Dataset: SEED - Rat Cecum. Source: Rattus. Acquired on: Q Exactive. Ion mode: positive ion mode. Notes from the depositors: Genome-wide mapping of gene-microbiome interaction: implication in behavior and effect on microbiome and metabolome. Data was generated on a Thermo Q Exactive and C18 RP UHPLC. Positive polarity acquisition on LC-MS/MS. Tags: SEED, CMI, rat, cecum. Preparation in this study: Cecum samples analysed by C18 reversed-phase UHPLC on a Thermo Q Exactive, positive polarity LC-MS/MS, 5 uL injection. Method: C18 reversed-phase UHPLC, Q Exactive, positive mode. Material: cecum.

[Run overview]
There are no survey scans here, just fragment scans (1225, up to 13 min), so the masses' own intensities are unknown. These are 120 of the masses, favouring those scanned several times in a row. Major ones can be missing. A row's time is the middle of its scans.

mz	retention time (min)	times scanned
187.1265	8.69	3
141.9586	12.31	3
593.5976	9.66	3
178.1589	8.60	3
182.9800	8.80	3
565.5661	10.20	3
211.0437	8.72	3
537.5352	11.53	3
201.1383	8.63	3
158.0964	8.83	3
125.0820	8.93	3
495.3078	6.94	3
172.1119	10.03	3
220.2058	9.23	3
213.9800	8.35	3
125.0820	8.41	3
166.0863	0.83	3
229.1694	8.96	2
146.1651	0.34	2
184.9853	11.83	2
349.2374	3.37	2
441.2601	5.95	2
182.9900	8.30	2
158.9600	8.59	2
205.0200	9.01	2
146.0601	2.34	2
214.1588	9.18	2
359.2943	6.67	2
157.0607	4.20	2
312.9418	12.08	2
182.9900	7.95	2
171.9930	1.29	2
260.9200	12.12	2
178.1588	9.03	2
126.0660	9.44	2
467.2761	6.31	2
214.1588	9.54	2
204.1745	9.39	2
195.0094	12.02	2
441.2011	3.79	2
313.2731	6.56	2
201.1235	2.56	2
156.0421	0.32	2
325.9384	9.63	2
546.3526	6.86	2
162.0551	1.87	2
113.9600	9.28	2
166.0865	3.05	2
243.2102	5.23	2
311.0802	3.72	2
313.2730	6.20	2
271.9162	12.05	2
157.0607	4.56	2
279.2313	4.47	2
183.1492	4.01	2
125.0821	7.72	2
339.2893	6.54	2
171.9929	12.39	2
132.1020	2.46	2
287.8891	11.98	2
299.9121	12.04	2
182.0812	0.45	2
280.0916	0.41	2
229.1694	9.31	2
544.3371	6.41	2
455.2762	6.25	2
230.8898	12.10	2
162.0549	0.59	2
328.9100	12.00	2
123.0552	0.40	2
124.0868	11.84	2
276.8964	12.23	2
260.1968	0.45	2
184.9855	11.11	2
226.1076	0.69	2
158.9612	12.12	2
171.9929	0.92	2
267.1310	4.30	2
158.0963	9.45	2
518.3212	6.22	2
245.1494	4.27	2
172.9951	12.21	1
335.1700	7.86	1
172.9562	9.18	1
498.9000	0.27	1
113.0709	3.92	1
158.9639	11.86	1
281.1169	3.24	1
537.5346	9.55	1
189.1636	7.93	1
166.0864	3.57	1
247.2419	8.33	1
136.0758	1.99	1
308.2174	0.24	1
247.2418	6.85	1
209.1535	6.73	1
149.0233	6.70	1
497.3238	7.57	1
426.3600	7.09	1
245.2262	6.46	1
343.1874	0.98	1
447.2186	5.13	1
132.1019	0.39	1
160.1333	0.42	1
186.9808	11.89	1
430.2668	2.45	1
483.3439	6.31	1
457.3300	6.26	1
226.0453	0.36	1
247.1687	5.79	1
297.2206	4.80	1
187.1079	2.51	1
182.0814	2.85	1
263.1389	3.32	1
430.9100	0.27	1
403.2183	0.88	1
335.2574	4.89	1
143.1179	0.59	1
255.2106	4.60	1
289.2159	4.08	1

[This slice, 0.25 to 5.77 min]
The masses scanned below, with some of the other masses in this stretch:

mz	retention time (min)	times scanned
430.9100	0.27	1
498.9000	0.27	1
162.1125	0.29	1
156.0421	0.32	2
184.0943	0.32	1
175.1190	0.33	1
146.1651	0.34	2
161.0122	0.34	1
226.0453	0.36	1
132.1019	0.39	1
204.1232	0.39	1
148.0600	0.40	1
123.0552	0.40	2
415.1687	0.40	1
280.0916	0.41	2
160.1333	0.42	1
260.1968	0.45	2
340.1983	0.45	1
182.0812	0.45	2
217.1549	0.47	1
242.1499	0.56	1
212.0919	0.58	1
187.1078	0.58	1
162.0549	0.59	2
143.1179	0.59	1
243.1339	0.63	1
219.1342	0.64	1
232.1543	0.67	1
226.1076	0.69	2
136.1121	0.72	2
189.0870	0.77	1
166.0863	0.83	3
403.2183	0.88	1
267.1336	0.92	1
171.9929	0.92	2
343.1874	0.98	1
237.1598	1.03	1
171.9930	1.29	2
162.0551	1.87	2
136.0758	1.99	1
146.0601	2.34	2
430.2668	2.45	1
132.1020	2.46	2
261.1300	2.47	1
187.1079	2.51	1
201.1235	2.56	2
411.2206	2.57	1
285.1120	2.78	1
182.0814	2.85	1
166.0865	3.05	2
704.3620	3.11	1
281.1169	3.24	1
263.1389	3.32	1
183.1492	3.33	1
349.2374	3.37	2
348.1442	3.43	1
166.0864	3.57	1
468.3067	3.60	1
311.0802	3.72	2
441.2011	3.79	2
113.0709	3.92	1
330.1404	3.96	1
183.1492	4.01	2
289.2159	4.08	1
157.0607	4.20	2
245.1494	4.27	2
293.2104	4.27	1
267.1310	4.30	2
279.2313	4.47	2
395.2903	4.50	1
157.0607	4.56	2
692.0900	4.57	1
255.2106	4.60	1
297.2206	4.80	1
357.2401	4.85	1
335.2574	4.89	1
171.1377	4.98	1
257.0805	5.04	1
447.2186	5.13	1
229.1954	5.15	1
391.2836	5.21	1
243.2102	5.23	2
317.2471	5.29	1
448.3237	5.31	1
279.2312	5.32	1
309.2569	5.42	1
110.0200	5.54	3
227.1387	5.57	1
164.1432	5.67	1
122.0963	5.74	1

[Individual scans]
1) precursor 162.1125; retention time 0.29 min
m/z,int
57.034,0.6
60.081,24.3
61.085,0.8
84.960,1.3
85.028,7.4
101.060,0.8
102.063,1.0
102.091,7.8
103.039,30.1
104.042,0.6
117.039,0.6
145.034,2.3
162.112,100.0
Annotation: Ion formula C7H16NO3+; adduct and structure open. (p = 1.00).
Peak assignments:
  60.081 C3H10N+ loss of C4H6O3
  85.028 C4H5O2+
  102.091 C5H12NO+ loss of C2H4O2
  103.039 C4H7O3+ loss of C3H9N
  162.112 C7H16NO3+ (precursor)

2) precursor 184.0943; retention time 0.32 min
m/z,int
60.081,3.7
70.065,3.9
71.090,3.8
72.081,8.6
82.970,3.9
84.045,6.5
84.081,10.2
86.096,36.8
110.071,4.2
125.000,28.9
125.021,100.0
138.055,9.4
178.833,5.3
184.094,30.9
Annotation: [M+Na]+ of C7H15NO3; best candidate, uncertain: Carnitine, C[N+](C)(C)CC(O)CC(=O)O. (p = 0.62).
Peak assignments:
  72.081 C4H10N+ loss of C3H5NaO3
  84.045 C4H6NO+
  84.081 C5H10N+ loss of C2H5NaO3
  86.096 C5H12N+ loss of C2H3NaO3
  125.021 C4H6NaO3+ loss of C3H9N
  184.094 C7H15NNaO3+ (precursor)
Chance of each structure for C7H16NO3 [M+Na]+:
  Carnitine, C[N+](C)(C)CC(O)CC(=O)O (0.62)
  something else (0.38)

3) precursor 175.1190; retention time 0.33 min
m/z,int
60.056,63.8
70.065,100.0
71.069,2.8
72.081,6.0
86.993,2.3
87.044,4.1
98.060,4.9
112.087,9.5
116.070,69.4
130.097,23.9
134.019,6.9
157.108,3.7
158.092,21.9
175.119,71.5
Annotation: C6H14N4O2, seen as [M+H]+. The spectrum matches Arginine, N=C(N)NCCCC(N)C(=O)O (MSI level 2). Class: Organic acids and derivatives / Carboxylic acids and derivatives.
Peak assignments:
  70.065 C4H8N+ loss of C2H7N3O2
  72.081 C4H10N+ loss of C2H5N3O2
  112.087 C5H10N3+ loss of CH5NO2
  116.070 C5H10NO2+ (*CCCC(N)C(=O)O)
  130.097 C5H12N3O+ loss of CH3NO
  157.108 C6H13N4O+ loss of H2O
  158.092 C6H12N3O2+ loss of NH3
  175.119 C6H15N4O2+ (precursor)

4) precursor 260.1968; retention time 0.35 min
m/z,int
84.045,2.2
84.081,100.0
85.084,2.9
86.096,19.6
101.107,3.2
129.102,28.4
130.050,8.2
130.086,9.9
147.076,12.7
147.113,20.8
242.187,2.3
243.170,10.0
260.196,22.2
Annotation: H-Lys-Leu-OH, CC(C)CC(NC(=O)C(N)CCCCN)C(=O)O or a close isomer (C12H25N3O3, [M+H]+). (p = 0.94). Likely class: Carboxylic acids and derivatives.
Peak assignments:
  84.081 C5H10N+ loss of C7H16N2O3
  86.096 C5H12N+ loss of C7H14N2O3
  129.102 C6H13N2O+ loss of C6H13NO2
  130.050 C5H8NO3+ loss of C7H18N2
  130.086 C6H12NO2+ loss of C6H14N2O
  147.076 C5H11N2O3+ loss of C7H15N
  147.113 C6H15N2O2+ loss of C6H11NO
  243.170 C12H23N2O3+ loss of NH3
  260.196 C12H26N3O3+ (precursor)
Chance of each structure for C12H25N3O3 [M+H]+:
  H-Lys-Leu-OH, CC(C)CC(NC(=O)C(N)CCCCN)C(=O)O (0.46)
  Lysyl-Isoleucine, CCC(C)C(NC(=O)C(N)CCCCN)C(=O)O (0.04)
  something else (0.50)

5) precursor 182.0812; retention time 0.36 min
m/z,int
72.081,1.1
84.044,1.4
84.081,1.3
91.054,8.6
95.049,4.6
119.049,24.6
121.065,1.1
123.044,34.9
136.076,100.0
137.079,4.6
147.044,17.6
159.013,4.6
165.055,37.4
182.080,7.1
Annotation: Neutral formula C9H11NO3 ([M+H]+); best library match Tyrosine, SMILES NC(Cc1ccc(O)cc1)C(=O)O. Belongs to Organic acids and derivatives > Carboxylic acids and derivatives.
Peak assignments:
  91.054 C7H7+ loss of C2H5NO3
  95.049 C6H7O+ loss of C3H5NO2
  119.049 C8H7O+ loss of CH5NO2
  121.065 C8H9O+ loss of CH3NO2
  123.044 C7H7O2+ loss of C2H5NO
  136.076 C8H10NO+ loss of CH2O2
  147.044 C9H7O2+ loss of H2O + NH3
  165.055 C9H9O3+ loss of NH3
  182.080 C9H12NO3+ (precursor)

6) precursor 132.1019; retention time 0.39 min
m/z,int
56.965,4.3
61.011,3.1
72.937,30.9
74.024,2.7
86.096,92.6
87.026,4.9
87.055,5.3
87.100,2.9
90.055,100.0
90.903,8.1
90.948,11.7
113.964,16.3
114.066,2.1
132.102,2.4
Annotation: Ion C6H14NO2+, likely [M+H]+ of C6H13NO2; structure open. (p = 0.99). Likely class: Carboxylic acids and derivatives.
Peak assignments:
  86.096 C5H12N+ loss of CH2O2
  90.055 C3H8NO2+ loss of C3H6
  132.102 C6H14NO2+ (precursor)
Chance of each structure for C6H13NO2 [M+H]+:
  2-(propan-2-ylamino)propanoic acid, CC(C)NC(C)C(=O)O (0.13)
  Leucine, CC(C)CC(N)C(=O)O (0.07)
  something else (0.80)

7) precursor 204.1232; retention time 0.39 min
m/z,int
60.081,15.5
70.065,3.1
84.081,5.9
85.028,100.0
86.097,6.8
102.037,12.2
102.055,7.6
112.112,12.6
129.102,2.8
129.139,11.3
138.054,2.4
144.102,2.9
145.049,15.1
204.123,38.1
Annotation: Ion formula C9H18NO4+; adduct and structure open. (p = 1.00).
Peak assignments:
  60.081 C3H10N+ loss of C6H8O4
  84.081 C5H10N+ loss of C4H8O4
  85.028 C4H5O2+ loss of C5H13NO2
  86.097 C5H12N+ loss of C4H6O4
  102.055 C4H8NO2+ loss of C5H10O2
  112.112 C7H14N+ loss of C2H4O4
  145.049 C6H9O4+ loss of C3H9N
  204.123 C9H18NO4+ (precursor)

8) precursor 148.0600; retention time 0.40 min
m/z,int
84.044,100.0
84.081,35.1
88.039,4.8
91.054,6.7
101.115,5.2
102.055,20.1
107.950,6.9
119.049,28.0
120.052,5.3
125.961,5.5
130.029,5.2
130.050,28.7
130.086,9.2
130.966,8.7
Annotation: Best structure, with high confidence: glutamic acid, NC(CCC(=O)O)C(=O)O (C5H9NO4, [M+H]+). (p = 0.92). Likely class: Carboxylic acids and derivatives.
Peak assignments:
  84.044 C4H6NO+ loss of CH2O2 + H2O
  88.039 C3H6NO2+ loss of C2H4O2
  102.055 C4H8NO2+ loss of CH2O2
  130.050 C5H8NO3+ loss of H2O
Chance of each structure for C5H9NO4 [M+H]+:
  glutamic acid, NC(CCC(=O)O)C(=O)O (0.92)
  something else (0.08)

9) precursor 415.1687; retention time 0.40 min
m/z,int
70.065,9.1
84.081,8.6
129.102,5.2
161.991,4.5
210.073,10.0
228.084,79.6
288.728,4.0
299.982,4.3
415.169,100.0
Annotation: Ion C16H28N2NaO9+, likely [M+Na]+ of C16H28N2O9; structure open. (p = 0.98). Likely class: Organooxygen compounds.
Peak assignments:
  70.065 C4H8N+
  84.081 C5H10N+
  129.102 C6H13N2O+
  210.073 C8H13NNaO4+
  228.084 C8H15NNaO5+ loss of C8H13NO4
  415.169 C16H28N2NaO9+ (precursor)
Chance of each structure for C16H28N2O9 [M+Na]+:
  alpha-FucpNAc-(1->3)-FucpNAc, CC(=O)NC1C(OC2C(O)C(C)OC(O)C2NC(C)=O)OC(C)C(O)C1O (0.24)
  CC(=O)NC1C(C)OC(OC2C(O)C(O)OC(C)C2NC(C)=O)C(O)C1O (0.07)
  CC(=O)NC1CC(O)C(CO)OC1OC1C(CO)OCC(NC(C)=O)C1O (0.03)
  something else (0.66)

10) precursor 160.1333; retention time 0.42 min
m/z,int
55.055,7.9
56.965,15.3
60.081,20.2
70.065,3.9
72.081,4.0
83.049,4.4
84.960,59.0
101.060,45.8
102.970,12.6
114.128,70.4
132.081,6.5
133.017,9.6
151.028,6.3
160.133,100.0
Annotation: Ion formula C8H18NO2+; adduct and structure open. (p = 1.00).
Peak assignments:
  55.055 C4H7+ loss of C4H11NO2
  60.081 C3H10N+ loss of C5H8O2
  70.065 C4H8N+ loss of C4H10O2
  72.081 C4H10N+ loss of C4H8O2
  83.049 C5H7O+
  101.060 C5H9O2+ loss of C3H9N
  114.128 C7H16N+ loss of CH2O2
  160.133 C8H18NO2+ (precursor)

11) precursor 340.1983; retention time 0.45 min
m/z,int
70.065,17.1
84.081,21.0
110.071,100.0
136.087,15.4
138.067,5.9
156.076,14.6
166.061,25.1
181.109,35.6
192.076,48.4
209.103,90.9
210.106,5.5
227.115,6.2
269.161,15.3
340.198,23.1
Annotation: Ion C15H26N5O4+, likely [M+H]+ of C15H25N5O4; structure open. (p = 0.98). Likely class: Polypeptides.
Peak assignments:
  70.065 C4H8N+
  84.081 C5H10N+
  110.071 C5H8N3+
  136.087 C7H10N3+
  138.067 C6H8N3O+
  156.076 C6H10N3O2+ loss of C9H16N2O2
  166.061 C7H8N3O2+ loss of C8H18N2O2
  181.109 C8H13N4O+ loss of C7H13NO3
  192.076 C9H10N3O2+ loss of C6H16N2O2
  209.103 C9H13N4O2+ loss of C6H13NO2
  269.161 C12H21N4O3+ loss of C3H5NO
  340.198 C15H26N5O4+ (precursor)
Chance of each structure for C15H25N5O4 [M+H]+:
  CCC(C)C(NC(=O)C(Cc1cnc[nH]1)NC(=O)C(C)N)C(=O)O (0.14)
  CC(C)CC(NC(=O)C(Cc1cnc[nH]1)NC(=O)C(C)N)C(=O)O (0.13)
  something else (0.73)

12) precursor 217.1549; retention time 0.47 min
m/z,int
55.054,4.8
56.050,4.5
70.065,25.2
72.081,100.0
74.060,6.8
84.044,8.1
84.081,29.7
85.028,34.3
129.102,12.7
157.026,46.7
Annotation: Ion C10H21N2O3+, likely [M+H]+ of C10H20N2O3; structure open. (p = 0.96). Likely class: Carboxylic acids and derivatives.
Peak assignments:
  55.054 C4H7+ loss of C6H14N2O3
  56.050 C3H6N+ loss of C7H15NO3
  70.065 C4H8N+ loss of C6H13NO3
  72.081 C4H10N+ loss of C6H11NO3
  74.060 C3H8NO+ loss of C7H13NO2
  84.044 C4H6NO+ loss of C6H15NO2
  84.081 C5H10N+ loss of C5H11NO3
  85.028 C4H5O2+ loss of C6H16N2O
  129.102 C6H13N2O+ loss of C4H8O2
Chance of each structure for C10H20N2O3 [M+H]+:
  Valylvaline, CC(C)C(N)C(=O)NC(C(=O)O)C(C)C (0.18)
  2-(2-aminopentanoylamino)-3-methylbutanoic acid, CCCC(N)C(=O)NC(C(=O)O)C(C)C (0.04)
  something else (0.78)

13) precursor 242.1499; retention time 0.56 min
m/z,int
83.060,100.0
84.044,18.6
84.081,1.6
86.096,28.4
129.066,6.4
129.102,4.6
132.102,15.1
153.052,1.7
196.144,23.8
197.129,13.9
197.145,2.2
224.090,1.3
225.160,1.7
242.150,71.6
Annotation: Ion formula C11H20N3O3+; adduct and structure open. (p = 0.99). Likely class: Carboxylic acids and derivatives.
Peak assignments:
  83.060 C4H7N2+ loss of C7H13NO3
  84.044 C4H6NO+ loss of C7H14N2O2
  86.096 C5H12N+ loss of C6H8N2O3
  129.066 C5H9N2O2+ loss of C6H11NO
  129.102 C6H13N2O+ loss of C5H7NO2
  132.102 C6H14NO2+ loss of C5H6N2O
  196.144 C10H18N3O+ loss of CH2O2
  197.129 C10H17N2O2+ loss of CH3NO
  242.150 C11H20N3O3+ (precursor)

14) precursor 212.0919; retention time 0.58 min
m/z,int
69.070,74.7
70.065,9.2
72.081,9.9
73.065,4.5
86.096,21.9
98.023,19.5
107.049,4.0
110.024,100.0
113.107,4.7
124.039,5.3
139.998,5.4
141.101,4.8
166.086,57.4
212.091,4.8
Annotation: Ion C10H14NO4+, likely [M+H]+ of C10H13NO4; structure open. (p = 0.98). Likely class: Carboxylic acids and derivatives.
Peak assignments:
  69.070 C5H9+ loss of C5H5NO4
  70.065 C4H8N+ loss of C6H6O4
  72.081 C4H10N+ loss of C6H4O4
  73.065 C4H9O+ loss of C6H5NO3
  98.023 C4H4NO2+ loss of C6H10O2
  107.049 C7H7O+ loss of C3H7NO3
  110.024 C5H4NO2+ loss of C5H10O2
  124.039 C6H6NO2+ loss of C4H8O2
  166.086 C9H12NO2+ loss of CH2O2
  212.091 C10H14NO4+ (precursor)
Chance of each structure for C10H13NO4 [M+H]+:
  2-(2,5-dioxopyrrol-1-yl)-4-methylpentanoic acid, CC(C)CC(C(=O)O)N1C(=O)C=CC1=O (0.18)
  2-(2,5-dioxopyrrol-1-yl)-3-methylpentanoic acid, CCC(C)C(C(=O)O)N1C(=O)C=CC1=O (0.08)
  something else (0.74)

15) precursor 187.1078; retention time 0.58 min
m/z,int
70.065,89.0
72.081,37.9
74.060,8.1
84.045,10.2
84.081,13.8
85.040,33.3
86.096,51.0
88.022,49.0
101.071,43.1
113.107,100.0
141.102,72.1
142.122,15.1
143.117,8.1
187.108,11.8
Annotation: Ion formula C8H15N2O3+; adduct and structure open. (p = 0.99). Likely class: Carboxylic acids and derivatives.
Peak assignments:
  70.065 C4H8N+ loss of C4H7NO3
  72.081 C4H10N+ loss of C4H5NO3
  74.060 C3H8NO+ loss of C5H7NO2
  84.045 C4H6NO+ loss of C4H9NO2
  84.081 C5H10N+ loss of C3H5NO3
  85.040 C3H5N2O+ loss of C5H10O2
  86.096 C5H12N+ loss of C3H3NO3
  101.071 C4H9N2O+ loss of C4H6O2
  113.107 C6H13N2+ loss of C2H2O3
  141.102 C7H13N2O+ loss of CH2O2
  143.117 C7H15N2O+ loss of CO2
  187.108 C8H15N2O3+ (precursor)

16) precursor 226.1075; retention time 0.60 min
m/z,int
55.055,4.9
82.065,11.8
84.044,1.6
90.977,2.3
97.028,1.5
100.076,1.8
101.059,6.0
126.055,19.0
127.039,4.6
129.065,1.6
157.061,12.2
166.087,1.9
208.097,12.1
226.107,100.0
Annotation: Ion formula C11H16NO4+; adduct and structure open. (p = 0.98).
Peak assignments:
  55.055 C4H7+ loss of C7H9NO4
  82.065 C5H8N+ loss of C6H8O4
  84.044 C4H6NO+ loss of C7H10O3
  97.028 C5H5O2+ loss of C6H11NO2
  100.076 C5H10NO+ loss of C6H6O3
  101.059 C5H9O2+ loss of C6H7NO2
  126.055 C6H8NO2+ loss of C5H8O2
  127.039 C6H7O3+ loss of C5H9NO
  166.087 C9H12NO2+ loss of C2H4O2
  208.097 C11H14NO3+ loss of H2O
  226.107 C11H16NO4+ (precursor)

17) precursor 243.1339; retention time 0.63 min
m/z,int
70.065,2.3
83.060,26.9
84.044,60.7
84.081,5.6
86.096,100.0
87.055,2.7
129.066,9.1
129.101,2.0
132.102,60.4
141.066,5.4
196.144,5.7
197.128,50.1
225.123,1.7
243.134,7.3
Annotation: Ion formula C11H19N2O4+; adduct and structure open. (p = 1.00). Likely class: Carboxylic acids and derivatives.
Peak assignments:
  83.060 C4H7N2+ loss of C7H12O4
  84.044 C4H6NO+ loss of C7H13NO3
  84.081 C5H10N+ loss of C6H9NO4
  86.096 C5H12N+ loss of C6H7NO4
  129.066 C5H9N2O2+ loss of C6H10O2
  132.102 C6H14NO2+ loss of C5H5NO2
  141.066 C6H9N2O2+ loss of C5H10O2
  197.128 C10H17N2O2+ loss of CH2O2
  243.134 C11H19N2O4+ (precursor)

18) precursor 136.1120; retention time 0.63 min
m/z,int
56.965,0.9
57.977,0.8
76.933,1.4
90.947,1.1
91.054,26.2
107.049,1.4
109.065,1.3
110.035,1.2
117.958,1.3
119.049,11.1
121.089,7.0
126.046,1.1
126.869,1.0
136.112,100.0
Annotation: Ion formula C9H14N+; adduct and structure open. (p = 1.00).
Peak assignments:
  91.054 C7H7+ loss of C2H7N
  121.089 C8H11N+•
  136.112 C9H14N+ (precursor)

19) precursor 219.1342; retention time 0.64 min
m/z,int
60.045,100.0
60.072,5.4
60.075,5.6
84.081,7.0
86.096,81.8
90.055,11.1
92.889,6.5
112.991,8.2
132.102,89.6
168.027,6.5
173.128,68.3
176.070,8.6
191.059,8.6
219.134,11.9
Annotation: Neutral formula C9H18N2O4 ([M+H]+); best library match Serylleucine, SMILES CC(C)CC(NC(=O)C(N)CO)C(=O)O. A positional isomer or stereoisomer could give the same spectrum.
Peak assignments:
  60.045 C2H6NO+ loss of C7H13NO3
  86.096 C5H12N+ loss of C4H7NO4
  90.055 C3H8NO2+ loss of C6H11NO2
  132.102 C6H14NO2+ loss of C3H5NO2
  173.128 C8H17N2O2+ loss of CH2O2
  219.134 C9H19N2O4+ (precursor)

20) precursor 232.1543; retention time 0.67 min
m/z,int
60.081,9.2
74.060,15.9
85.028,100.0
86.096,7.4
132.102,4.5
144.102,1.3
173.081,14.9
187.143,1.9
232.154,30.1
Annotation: Level 3: CAR 4:0 | C11H21NO4 | [M+H]+.
Peak assignments:
  60.081 C3H10N+ loss of C8H12O4
  74.060 C3H8NO+ loss of C8H14O3
  85.028 C4H5O2+ loss of C7H17NO2
  86.096 C5H12N+ loss of C6H10O4
  132.102 C6H14NO2+ loss of C5H8O2
  173.081 C8H13O4+ loss of C3H9N
  232.154 C11H22NO4+ (precursor)

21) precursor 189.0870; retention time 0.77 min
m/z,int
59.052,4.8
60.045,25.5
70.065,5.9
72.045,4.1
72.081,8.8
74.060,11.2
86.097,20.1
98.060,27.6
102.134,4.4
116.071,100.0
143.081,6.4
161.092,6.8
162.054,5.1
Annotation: Ion formula C7H13N2O4+; adduct and structure open. (p = 0.99).
Peak assignments:
  60.045 C2H6NO+ loss of C5H7NO3
  70.065 C4H8N+ loss of C3H5NO4
  72.045 C3H6NO+ loss of C4H7NO3
  72.081 C4H10N+ loss of C3H3NO4
  74.060 C3H8NO+ loss of C4H5NO3
  86.097 C5H12N+ loss of C2HNO4
  98.060 C5H8NO+ loss of C2H5NO3
  116.071 C5H10NO2+ loss of C2H3NO2
  143.081 C6H11N2O2+ loss of CH2O2
  161.092 C6H13N2O3+ loss of CO

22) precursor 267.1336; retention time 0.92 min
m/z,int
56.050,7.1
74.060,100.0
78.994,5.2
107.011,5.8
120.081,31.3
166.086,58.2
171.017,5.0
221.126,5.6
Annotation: C13H18N2O4, seen as [M+H]+. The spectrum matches H-Thr-Phe-OH, CC(O)C(N)C(=O)NC(Cc1ccccc1)C(=O)O (MSI level 2). Compound class: Organic acids and derivatives > Carboxylic acids and derivatives.
Peak assignments:
  56.050 C3H6N+
  74.060 C3H8NO+ loss of C10H11NO3
  120.081 C8H10N+ phenylalanine immonium
  166.086 C9H12NO2+ (*NC(Cc1ccccc1)C(=O)O)

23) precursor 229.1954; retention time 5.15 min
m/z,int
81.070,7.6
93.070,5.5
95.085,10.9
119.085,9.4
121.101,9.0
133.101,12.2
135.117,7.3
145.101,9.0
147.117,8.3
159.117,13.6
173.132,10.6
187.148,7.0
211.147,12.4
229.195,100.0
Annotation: Ion formula C17H25+; adduct and structure open. (p = 0.99).
Peak assignments:
  81.070 C6H9+ loss of C11H16
  93.070 C7H9+ loss of C10H16
  95.085 C7H11+ loss of C10H14
  119.085 C9H11+ loss of C8H14
  121.101 C9H13+ loss of C8H12
  133.101 C10H13+ loss of C7H12
  135.117 C10H15+ loss of C7H10
  145.101 C11H13+ loss of C6H12
  147.117 C11H15+ loss of C6H10
  159.117 C12H15+ loss of C5H10
  173.132 C13H17+ loss of C4H8
  187.148 C14H19+ loss of C3H6
  229.195 C17H25+ (precursor)

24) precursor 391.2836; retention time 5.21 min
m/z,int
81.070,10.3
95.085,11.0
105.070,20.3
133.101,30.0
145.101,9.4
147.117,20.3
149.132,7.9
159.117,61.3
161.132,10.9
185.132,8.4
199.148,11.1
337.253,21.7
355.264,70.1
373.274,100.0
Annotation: Ion formula C24H39O4+; adduct and structure open. (p = 1.00). Likely class: Steroids and steroid derivatives.
Peak assignments:
  81.070 C6H9+
  95.085 C7H11+
  105.070 C8H9+
  133.101 C10H13+
  145.101 C11H13+
  147.117 C11H15+
  149.132 C11H17+
  159.117 C12H15+
  161.132 C12H17+
  185.132 C14H17+
  199.148 C15H19+ loss of C9H20O4
  337.253 C24H33O+ loss of 3 H2O
  355.264 C24H35O2+ loss of 2 H2O
  373.274 C24H37O3+ loss of H2O

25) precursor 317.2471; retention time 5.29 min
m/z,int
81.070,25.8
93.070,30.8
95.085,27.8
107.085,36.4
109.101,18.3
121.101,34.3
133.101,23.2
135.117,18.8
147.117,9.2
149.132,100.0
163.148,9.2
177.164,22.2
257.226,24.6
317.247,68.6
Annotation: Ion formula C21H33O2+; adduct and structure open. (p = 1.00).
Peak assignments:
  81.070 C6H9+
  93.070 C7H9+
  95.085 C7H11+
  107.085 C8H11+
  109.101 C8H13+
  121.101 C9H13+ loss of C12H20O2
  133.101 C10H13+ loss of C11H20O2
  135.117 C10H15+ loss of C11H18O2
  147.117 C11H15+ loss of C10H18O2
  149.132 C11H17+ loss of C10H16O2
  163.148 C12H19+ loss of C9H14O2
  177.164 C13H21+ loss of C8H12O2
  257.226 C19H29+ loss of C2H4O2
  317.247 C21H33O2+ (precursor)

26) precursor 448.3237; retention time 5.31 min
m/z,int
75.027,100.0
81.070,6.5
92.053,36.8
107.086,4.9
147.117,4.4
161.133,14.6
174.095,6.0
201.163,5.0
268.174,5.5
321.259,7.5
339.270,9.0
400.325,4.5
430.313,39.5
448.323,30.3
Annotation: Best ion formula, uncertain: C27H46NO2S+. (p = 0.58).
Peak assignments:
  75.027 C3H7S+
  81.070 C6H9+
  92.053 C3H10NS+
  107.086 C8H11+
  147.117 C11H15+
  161.133 C12H17+
  174.095 C8H16NOS+
  201.163 C15H21+
  268.174 C15H26NOS+ loss of C12H20O
  321.259 C24H33+
  339.270 C24H35O+
  430.313 C27H44NOS+ loss of H2O
  448.323 C27H46NO2S+ (precursor)
Chance of each structure for C27H47NO3S [M+H-H2O]+:
  CSCCNC(=O)CCC(C)C1CCC2C3C(O)CC4CC(O)CCC4(C)C3CCC12C (0.41)
  CSCCNC(=O)CCC(C)C1CCC2C3CCC4CC(O)CCC4(C)C3CC(O)C12C (0.05)
  something else (0.54)

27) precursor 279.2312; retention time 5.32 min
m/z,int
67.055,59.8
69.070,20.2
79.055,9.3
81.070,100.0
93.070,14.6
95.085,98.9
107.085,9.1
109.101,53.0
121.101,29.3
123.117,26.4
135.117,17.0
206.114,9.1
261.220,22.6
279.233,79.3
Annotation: Ion formula C18H31O2+; adduct and structure open. (p = 1.00).
Peak assignments:
  67.055 C5H7+
  69.070 C5H9+
  79.055 C6H7+
  81.070 C6H9+ loss of C12H22O2
  93.070 C7H9+ loss of C11H22O2
  95.085 C7H11+ loss of C11H20O2
  107.085 C8H11+ loss of C10H20O2
  109.101 C8H13+ loss of C10H18O2
  121.101 C9H13+ loss of C9H18O2
  123.117 C9H15+ loss of C9H16O2
  135.117 C10H15+ loss of C8H16O2
  261.220 C18H29O+ loss of H2O
  279.233 C18H31O2+ (precursor)

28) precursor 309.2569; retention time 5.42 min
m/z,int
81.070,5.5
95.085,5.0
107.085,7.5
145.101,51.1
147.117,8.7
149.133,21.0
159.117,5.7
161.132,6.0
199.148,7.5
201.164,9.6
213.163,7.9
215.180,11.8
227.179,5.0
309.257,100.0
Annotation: Ion formula C23H33+; adduct and structure open. Possibly formed in the source. (p = 0.98).
Peak assignments:
  81.070 C6H9+
  95.085 C7H11+
  107.085 C8H11+
  145.101 C11H13+ loss of C12H20
  147.117 C11H15+ loss of C12H18
  149.133 C11H17+ loss of C12H16
  159.117 C12H15+ loss of C11H18
  161.132 C12H17+ loss of C11H16
  199.148 C15H19+ loss of C8H14
  201.164 C15H21+ loss of C8H12
  213.163 C16H21+ loss of C7H12
  215.180 C16H23+ loss of C7H10
  227.179 C17H23+ loss of C6H10
  309.257 C23H33+ (precursor)

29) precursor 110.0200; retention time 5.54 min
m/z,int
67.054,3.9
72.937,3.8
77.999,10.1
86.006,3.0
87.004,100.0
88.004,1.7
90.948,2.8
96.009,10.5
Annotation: Reads as inorganic or metal-containing ion. This scan alone may not settle the call. (p = 0.90)

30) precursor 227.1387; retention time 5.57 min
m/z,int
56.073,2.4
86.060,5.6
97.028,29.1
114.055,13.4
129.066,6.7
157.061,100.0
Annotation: Ion C11H19N2O3+, likely [M+H]+ of C11H18N2O3; structure open. (p = 0.99). Likely class: Azolidines.
Peak assignments:
  86.060 C4H8NO+ loss of C7H11NO2
  97.028 C5H5O2+ loss of C6H14N2O
  114.055 C5H8NO2+ loss of C6H11NO
  129.066 C5H9N2O2+ loss of C6H10O
  157.061 C6H9N2O3+ loss of C5H10

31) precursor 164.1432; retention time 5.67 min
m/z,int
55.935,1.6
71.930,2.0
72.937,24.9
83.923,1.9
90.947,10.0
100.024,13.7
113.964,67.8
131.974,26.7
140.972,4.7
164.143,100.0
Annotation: Reads as inorganic or metal-containing ion. (p = 0.80)

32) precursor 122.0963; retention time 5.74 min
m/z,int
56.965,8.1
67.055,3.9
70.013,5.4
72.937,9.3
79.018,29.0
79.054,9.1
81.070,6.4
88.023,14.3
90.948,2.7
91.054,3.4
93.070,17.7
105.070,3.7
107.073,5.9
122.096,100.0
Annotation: Ion C8H12N+, likely [M+H]+ of C8H11N; structure open.

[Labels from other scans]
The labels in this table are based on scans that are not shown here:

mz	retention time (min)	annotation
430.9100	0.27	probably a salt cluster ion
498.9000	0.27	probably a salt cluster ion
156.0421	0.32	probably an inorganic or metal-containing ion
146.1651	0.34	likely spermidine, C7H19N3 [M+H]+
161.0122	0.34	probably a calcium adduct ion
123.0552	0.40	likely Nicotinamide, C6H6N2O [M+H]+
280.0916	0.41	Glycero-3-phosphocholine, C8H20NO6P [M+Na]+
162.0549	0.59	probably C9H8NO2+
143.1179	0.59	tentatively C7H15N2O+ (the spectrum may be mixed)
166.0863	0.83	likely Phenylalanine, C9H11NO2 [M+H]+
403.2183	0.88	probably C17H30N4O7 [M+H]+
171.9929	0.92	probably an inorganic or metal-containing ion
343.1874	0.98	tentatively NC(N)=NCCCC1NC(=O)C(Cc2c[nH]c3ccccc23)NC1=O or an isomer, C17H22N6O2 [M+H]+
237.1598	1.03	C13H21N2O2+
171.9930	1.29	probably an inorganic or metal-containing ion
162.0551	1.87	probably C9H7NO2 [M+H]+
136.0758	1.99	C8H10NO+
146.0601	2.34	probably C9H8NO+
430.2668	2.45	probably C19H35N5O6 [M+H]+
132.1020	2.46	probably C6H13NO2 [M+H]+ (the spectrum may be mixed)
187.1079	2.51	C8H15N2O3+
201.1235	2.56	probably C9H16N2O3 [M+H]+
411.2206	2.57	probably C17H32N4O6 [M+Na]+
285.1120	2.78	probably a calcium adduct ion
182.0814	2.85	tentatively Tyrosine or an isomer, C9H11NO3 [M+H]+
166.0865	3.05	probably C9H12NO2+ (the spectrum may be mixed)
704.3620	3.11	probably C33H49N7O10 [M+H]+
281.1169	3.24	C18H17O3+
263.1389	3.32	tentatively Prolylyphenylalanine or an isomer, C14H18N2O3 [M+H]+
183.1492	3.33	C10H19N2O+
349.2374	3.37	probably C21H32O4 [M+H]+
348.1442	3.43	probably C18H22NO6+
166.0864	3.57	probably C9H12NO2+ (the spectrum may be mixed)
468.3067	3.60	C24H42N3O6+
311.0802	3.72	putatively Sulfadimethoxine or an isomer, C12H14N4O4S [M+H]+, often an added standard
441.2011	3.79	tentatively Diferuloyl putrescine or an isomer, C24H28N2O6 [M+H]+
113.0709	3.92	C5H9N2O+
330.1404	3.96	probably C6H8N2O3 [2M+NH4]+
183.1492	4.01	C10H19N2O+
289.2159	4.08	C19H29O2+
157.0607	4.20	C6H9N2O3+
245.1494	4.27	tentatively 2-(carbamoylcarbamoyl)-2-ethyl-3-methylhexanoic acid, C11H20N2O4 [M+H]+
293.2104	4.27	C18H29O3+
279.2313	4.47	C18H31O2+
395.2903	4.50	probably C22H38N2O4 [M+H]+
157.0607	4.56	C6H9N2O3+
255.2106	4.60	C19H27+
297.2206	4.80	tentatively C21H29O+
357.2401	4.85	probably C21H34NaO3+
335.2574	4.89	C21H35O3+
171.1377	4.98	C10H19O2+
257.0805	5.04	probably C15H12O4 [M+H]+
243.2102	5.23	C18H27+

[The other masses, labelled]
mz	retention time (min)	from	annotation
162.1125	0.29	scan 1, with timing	probably [M+H]+ of the molecule that gives 184.0943 (tentatively Carnitine)
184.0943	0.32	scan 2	tentatively Carnitine, C7H15NO3 [M+Na]+
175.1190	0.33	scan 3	putatively Arginine, C6H14N4O2 [M+H]+
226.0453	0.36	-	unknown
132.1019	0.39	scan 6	probably C6H13NO2 [M+H]+
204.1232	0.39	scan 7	C9H18NO4+
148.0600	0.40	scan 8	glutamic acid, C5H9NO4 [M+H]+
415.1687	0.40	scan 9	probably C16H28N2O9 [M+Na]+
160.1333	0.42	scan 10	C8H18NO2+
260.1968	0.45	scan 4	H-Lys-Leu-OH or an isomer, C12H25N3O3 [M+H]+
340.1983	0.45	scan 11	probably C15H25N5O4 [M+H]+
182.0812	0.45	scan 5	putatively Tyrosine, C9H11NO3 [M+H]+
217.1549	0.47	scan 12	probably C10H20N2O3 [M+H]+
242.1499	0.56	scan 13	C11H20N3O3+
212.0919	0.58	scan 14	probably C10H13NO4 [M+H]+
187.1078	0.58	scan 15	C8H15N2O3+
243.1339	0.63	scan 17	C11H19N2O4+
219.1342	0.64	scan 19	putatively Serylleucine or an isomer, C9H18N2O4 [M+H]+
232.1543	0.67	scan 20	CAR 4:0, C11H21NO4 [M+H]+
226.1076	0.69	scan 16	C11H16NO4+
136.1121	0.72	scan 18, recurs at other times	C9H14N+ (perhaps background, or a peak's tail)
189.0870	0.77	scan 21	C7H13N2O4+
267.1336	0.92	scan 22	putatively H-Thr-Phe-OH, C13H18N2O4 [M+H]+
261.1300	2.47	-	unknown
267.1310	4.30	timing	probably [M+Na]+ of the molecule that gives 245.1494 (C11H20N2O4)
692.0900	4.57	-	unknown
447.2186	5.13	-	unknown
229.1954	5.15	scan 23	C17H25+
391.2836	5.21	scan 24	C24H39O4+
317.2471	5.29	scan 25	C21H33O2+
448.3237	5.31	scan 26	tentatively C27H46NO2S+
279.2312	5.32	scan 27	C18H31O2+
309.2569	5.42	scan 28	probably C23H33+
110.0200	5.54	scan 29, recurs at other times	probably an inorganic or metal-containing ion (perhaps background, or a peak's tail)
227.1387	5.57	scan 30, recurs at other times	probably C11H18N2O3 [M+H]+ (perhaps background, or a peak's tail)
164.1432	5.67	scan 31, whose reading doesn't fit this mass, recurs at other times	unknown (perhaps background, or a peak's tail)
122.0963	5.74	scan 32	probably C8H11N [M+H]+

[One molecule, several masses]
- At 0.32 min, 2 masses probably come from one molecule, tentatively Carnitine (C7H15NO3): 184.0943 [M+Na]+ and 162.1125 [M+H]+.
- At 4.27 min, 2 masses probably come from one molecule, tentatively 2-(carbamoylcarbamoyl)-2-ethyl-3-methylhexanoic acid (C11H20N2O4): 245.1494 [M+H]+ and 267.1310 [M+Na]+.